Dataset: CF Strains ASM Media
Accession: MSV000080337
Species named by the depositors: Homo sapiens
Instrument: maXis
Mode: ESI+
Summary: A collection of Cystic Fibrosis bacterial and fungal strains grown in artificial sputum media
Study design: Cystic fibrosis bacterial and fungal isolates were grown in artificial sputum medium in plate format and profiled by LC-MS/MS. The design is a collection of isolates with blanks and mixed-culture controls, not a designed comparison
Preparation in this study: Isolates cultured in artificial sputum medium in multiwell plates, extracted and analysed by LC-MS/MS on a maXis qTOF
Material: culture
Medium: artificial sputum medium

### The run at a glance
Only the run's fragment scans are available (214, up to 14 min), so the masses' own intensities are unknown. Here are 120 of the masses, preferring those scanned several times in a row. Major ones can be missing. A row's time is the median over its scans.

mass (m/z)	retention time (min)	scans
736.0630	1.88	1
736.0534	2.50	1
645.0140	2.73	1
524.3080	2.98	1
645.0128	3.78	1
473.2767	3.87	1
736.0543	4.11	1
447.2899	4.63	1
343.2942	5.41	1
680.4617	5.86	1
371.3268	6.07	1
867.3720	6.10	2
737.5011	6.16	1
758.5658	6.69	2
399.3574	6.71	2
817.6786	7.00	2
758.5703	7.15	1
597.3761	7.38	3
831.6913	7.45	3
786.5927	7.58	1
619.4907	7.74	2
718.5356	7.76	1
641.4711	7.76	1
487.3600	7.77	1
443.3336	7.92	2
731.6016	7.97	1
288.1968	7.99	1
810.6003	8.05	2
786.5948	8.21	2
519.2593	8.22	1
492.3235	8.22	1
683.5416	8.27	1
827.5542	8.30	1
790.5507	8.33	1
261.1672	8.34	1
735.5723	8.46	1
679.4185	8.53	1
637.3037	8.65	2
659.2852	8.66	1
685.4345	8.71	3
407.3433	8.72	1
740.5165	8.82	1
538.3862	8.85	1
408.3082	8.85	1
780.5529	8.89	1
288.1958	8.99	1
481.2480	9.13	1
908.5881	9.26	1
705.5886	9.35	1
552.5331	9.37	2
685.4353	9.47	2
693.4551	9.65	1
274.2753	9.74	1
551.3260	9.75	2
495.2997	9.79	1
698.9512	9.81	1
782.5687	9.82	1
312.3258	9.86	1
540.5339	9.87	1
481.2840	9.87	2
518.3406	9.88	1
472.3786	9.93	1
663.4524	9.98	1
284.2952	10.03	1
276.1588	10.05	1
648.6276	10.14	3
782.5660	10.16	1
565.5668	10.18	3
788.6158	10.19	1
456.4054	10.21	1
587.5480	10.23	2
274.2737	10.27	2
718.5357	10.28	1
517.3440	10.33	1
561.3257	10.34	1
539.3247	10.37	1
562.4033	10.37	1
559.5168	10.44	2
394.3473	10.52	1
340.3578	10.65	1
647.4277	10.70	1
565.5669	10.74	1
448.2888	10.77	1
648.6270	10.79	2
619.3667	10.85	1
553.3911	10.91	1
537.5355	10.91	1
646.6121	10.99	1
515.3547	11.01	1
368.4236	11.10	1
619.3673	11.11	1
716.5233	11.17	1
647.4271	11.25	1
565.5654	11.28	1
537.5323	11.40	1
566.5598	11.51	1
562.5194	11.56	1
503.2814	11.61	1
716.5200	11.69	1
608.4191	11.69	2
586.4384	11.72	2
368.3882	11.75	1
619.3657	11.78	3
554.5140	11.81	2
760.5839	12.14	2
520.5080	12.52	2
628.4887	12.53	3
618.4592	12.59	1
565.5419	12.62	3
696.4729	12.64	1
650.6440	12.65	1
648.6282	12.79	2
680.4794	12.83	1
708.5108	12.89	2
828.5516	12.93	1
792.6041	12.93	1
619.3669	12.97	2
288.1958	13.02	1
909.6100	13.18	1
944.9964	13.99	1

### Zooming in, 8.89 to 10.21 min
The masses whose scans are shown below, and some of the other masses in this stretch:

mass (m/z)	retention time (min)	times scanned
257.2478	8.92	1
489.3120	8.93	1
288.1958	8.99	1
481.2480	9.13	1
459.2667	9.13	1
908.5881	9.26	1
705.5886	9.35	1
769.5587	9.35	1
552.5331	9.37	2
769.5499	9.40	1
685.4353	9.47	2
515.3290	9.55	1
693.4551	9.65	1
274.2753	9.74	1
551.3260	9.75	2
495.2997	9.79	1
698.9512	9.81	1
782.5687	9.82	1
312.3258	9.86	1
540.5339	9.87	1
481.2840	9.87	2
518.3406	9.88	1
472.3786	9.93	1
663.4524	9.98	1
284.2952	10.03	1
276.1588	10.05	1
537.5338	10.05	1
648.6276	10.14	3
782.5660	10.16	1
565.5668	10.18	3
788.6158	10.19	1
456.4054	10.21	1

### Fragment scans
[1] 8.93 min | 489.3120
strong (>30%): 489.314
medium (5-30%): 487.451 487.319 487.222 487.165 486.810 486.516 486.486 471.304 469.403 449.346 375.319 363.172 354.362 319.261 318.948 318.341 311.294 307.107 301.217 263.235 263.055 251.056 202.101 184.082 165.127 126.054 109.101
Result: Mass differences fit H2O to 471.304. Fragments with one fitting formula: 109.101 C8H13+.

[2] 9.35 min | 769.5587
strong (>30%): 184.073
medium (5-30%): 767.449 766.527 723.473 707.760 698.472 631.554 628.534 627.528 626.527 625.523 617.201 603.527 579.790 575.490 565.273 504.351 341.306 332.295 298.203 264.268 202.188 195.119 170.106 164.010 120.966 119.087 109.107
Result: Best ion formula, uncertain: C43H79NO8P+. The selected precursor is its M+1 isotope peak. (p = 0.61)

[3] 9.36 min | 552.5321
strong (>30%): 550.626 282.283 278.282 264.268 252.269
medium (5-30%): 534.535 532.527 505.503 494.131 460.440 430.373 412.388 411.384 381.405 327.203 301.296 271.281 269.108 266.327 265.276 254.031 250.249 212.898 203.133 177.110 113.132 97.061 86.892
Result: Best ion formula, uncertain: C35H70NO3+. Some main peaks are unassigned, so the spectrum may be mixed.

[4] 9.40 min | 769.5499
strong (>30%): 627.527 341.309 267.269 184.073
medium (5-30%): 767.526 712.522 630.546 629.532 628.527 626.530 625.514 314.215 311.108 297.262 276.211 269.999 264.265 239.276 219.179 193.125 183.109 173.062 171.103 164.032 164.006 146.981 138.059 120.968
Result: Best ion formula, uncertain: C42H78N2O8P+. (p = 0.65).
Peak formulas, by exact mass:
- 120.968 = C2H2O4P+
- 184.073 = C5H15NO4P+
- 267.269 = C18H35O+
- 311.108 = C22H15O2+
- 626.530 = C37H73NO4P+ loss of C5H5NO4
- 628.527 = C40H70NO4+ loss of C2H8NO4P
- 630.546 = C40H72NO4+ loss of C2H6NO4P
- 712.522 = C40H75NO7P+ loss of C2H3NO

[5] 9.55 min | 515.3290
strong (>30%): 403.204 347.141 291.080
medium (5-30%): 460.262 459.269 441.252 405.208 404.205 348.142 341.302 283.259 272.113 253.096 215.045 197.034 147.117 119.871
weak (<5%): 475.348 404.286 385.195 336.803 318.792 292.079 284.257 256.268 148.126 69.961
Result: Likely formula C31H47O4P ([M+H]+, ion C31H48O4P+). (p = 0.85).
Possible structures for C31H47O4P [M+H]+ (probability):
- CC(=O)CP(=O)(Oc1ccc(C(C)(C)C)cc1C(C)(C)C)Oc1ccc(C(C)(C)C)cc1C(C)(C)C (in silico): 6%
- CC(C)(C)c1cc2c(c(C(C)(C)C)c1)OP(=O)(O)Oc1c(cc(C(C)(C)C)cc1C(C)(C)C)CCC2: 6%
- something else: 88%
Peak formulas, by exact mass:
- 147.117 = C11H15+
- 215.045 = C9H12O4P+
- 291.080 = C15H16O4P+
- 347.141 = C19H24O4P+ loss of C12H24
- 385.195 = C23H30O3P+ loss of C8H18O
- 403.204 = C23H32O4P+ loss of C8H16
- 441.252 = C27H38O3P+ loss of C4H10O
- 459.269 = C27H40O4P+ loss of C4H8

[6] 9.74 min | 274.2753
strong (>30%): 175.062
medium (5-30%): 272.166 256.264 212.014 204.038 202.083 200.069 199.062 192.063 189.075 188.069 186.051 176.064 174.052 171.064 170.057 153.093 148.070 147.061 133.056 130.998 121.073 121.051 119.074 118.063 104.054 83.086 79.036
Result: Mass differences fit H2O to 256.264.

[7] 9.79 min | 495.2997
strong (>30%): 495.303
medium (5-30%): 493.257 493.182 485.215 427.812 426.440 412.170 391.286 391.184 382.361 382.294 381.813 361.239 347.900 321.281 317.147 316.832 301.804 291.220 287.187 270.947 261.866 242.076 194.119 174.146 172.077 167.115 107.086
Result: Ion formula C29H45NaO3P+; adduct and structure open. Another ion of the same compound would help confirm this. Some main peaks are unassigned, so the spectrum may be mixed.

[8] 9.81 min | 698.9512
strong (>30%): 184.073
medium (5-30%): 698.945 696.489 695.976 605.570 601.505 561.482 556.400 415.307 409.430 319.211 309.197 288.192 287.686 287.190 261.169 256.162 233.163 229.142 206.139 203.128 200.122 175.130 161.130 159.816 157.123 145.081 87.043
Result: Fragments with one fitting formula: 157.123 C9H17O2+, 87.043 C4H7O2+.

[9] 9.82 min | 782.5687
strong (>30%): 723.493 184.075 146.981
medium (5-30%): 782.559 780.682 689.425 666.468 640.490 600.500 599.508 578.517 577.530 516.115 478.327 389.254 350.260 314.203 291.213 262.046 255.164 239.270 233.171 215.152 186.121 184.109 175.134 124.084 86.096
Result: Best ion formula, uncertain: C42H82NNaO8P+. (p = 0.90). Likely class: Glycerophospholipids.
Peak formulas, by exact mass:
- 86.096 = C5H12N+
- 146.981 = C2H5NaO4P+
- 175.134 = C9H19O3+
- 291.213 = C22H27+
- 599.508 = C39H67O4+
- 600.500 = C36H67NNaO4+ loss of C6H15O4P
- 723.493 = C39H73NaO8P+ loss of C3H9N
- 782.559 = precursor

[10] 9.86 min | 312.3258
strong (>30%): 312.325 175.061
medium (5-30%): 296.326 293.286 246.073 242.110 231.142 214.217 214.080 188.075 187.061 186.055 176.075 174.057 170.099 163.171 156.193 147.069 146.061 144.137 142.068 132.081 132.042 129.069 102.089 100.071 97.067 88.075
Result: Best ion formula, uncertain: C20H42NO+. A better scan would help confirm this.

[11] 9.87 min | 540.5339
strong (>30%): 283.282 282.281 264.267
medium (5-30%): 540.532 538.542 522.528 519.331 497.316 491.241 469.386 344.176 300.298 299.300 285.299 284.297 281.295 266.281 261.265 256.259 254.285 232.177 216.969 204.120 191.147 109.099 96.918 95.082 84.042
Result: Best ion formula, uncertain: C34H70NO3+. Some main peaks are unassigned, so the spectrum may be mixed.

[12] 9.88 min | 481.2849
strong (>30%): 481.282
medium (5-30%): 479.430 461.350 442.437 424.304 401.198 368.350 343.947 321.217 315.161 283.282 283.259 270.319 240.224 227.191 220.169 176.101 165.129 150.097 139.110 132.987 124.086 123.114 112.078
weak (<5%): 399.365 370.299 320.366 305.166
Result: Best ion formula, uncertain: C30H38N2NaO2+. Another ion of the same compound would help confirm this.

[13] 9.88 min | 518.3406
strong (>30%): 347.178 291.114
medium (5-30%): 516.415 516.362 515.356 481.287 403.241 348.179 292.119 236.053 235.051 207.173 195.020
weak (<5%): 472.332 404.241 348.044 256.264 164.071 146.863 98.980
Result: Likely formula C30H45O4P ([M+NH4]+, ion C30H49NO4P+). (p = 0.77).
Possible structures for C30H45O4P [M+NH4]+ (probability):
- CC(=O)OP(Oc1ccc(C(C)(C)C)cc1C(C)(C)C)Oc1ccc(C(C)(C)C)cc1C(C)(C)C (in silico): 20%
- something else: 80%
Peak formulas, by exact mass:
- 195.020 = C9H8O3P+
- 207.173 = C14H23O+
- 235.051 = C12H12O3P+
- 256.264 = C16H34NO+
- 291.114 = C16H20O3P+
- 347.178 = C20H28O3P+ loss of C10H21NO
- 403.241 = C24H36O3P+ loss of C6H13NO

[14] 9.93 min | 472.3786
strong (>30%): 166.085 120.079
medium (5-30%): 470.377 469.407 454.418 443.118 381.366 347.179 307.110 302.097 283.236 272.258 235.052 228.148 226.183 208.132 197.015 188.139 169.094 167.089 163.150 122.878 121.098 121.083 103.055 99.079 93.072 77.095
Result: Best ion formula, uncertain: C30H50NO3+. (p = 0.83).
Peak formulas, by exact mass:
- 103.055 = C8H7+
- 166.085 = C9H12NO2+
- 208.132 = C12H18NO2+
- 272.258 = C16H34NO2+

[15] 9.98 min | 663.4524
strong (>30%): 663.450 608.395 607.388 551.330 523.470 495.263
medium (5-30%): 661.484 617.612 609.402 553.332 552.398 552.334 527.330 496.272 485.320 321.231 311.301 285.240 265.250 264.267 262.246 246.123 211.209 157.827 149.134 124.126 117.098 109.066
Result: Likely formula C42H63O4P ([M+H]+, ion C42H64O4P+).

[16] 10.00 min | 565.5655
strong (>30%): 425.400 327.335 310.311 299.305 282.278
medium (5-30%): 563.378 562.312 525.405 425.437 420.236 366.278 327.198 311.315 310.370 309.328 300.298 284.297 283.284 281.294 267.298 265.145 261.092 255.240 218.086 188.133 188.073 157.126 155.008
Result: Best ion formula, uncertain: C36H73N2O2+. (p = 0.58).
Possible structures for C36H72N2O2 [M+H]+ (probability):
- N-[2-(hexadecanoylamino)ethyl]octadecanamide, CCCCCCCCCCCCCCCCCC(=O)NCCNC(=O)CCCCCCCCCCCCCCC: 29%
- N-[4-(hexadecanoylamino)butyl]hexadecanamide, CCCCCCCCCCCCCCCC(=O)NCCCCNC(=O)CCCCCCCCCCCCCCC: 6%
- something else: 65%
Peak formulas, by exact mass:
- 281.294 = C18H37N2+
- 282.278 = C18H36NO+
- 284.297 = C18H38NO+
- 299.305 = C18H39N2O+
- 309.328 = C20H41N2+
- 310.311 = C20H40NO+
- 327.335 = C20H43N2O+
- 425.437 = C28H57O2+ loss of C8H16N2

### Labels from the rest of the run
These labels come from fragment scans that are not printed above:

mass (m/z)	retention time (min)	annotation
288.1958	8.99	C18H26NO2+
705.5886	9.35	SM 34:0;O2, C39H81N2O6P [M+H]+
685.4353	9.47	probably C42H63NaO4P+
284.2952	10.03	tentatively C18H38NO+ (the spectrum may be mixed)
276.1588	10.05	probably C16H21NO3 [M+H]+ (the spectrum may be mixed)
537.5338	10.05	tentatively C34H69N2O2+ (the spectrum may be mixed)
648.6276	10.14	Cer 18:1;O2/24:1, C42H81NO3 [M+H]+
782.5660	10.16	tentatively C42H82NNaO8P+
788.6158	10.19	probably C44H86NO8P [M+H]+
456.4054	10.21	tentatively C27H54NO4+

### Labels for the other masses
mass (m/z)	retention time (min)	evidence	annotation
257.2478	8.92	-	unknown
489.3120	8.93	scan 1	unknown
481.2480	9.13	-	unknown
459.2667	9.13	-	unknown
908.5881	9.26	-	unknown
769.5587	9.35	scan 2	perhaps an isotope peak of C43H79NO8P+
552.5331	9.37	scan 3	tentatively C35H70NO3+ (the spectrum may be mixed)
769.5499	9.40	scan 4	tentatively C42H78N2O8P+
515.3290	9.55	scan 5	probably C31H47O4P [M+H]+
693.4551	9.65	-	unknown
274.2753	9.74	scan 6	unknown
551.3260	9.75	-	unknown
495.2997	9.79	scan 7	probably C29H45NaO3P+ (the spectrum may be mixed)
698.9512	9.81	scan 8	unknown
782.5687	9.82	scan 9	tentatively C42H82NNaO8P+
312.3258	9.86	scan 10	tentatively C20H42NO+
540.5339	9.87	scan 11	tentatively C34H70NO3+ (the spectrum may be mixed)
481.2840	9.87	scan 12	tentatively C30H38N2NaO2+
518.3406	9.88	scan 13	probably C30H45O4P [M+NH4]+
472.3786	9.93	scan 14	tentatively C30H50NO3+
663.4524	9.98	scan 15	probably C42H63O4P [M+H]+
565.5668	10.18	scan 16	tentatively C36H73N2O2+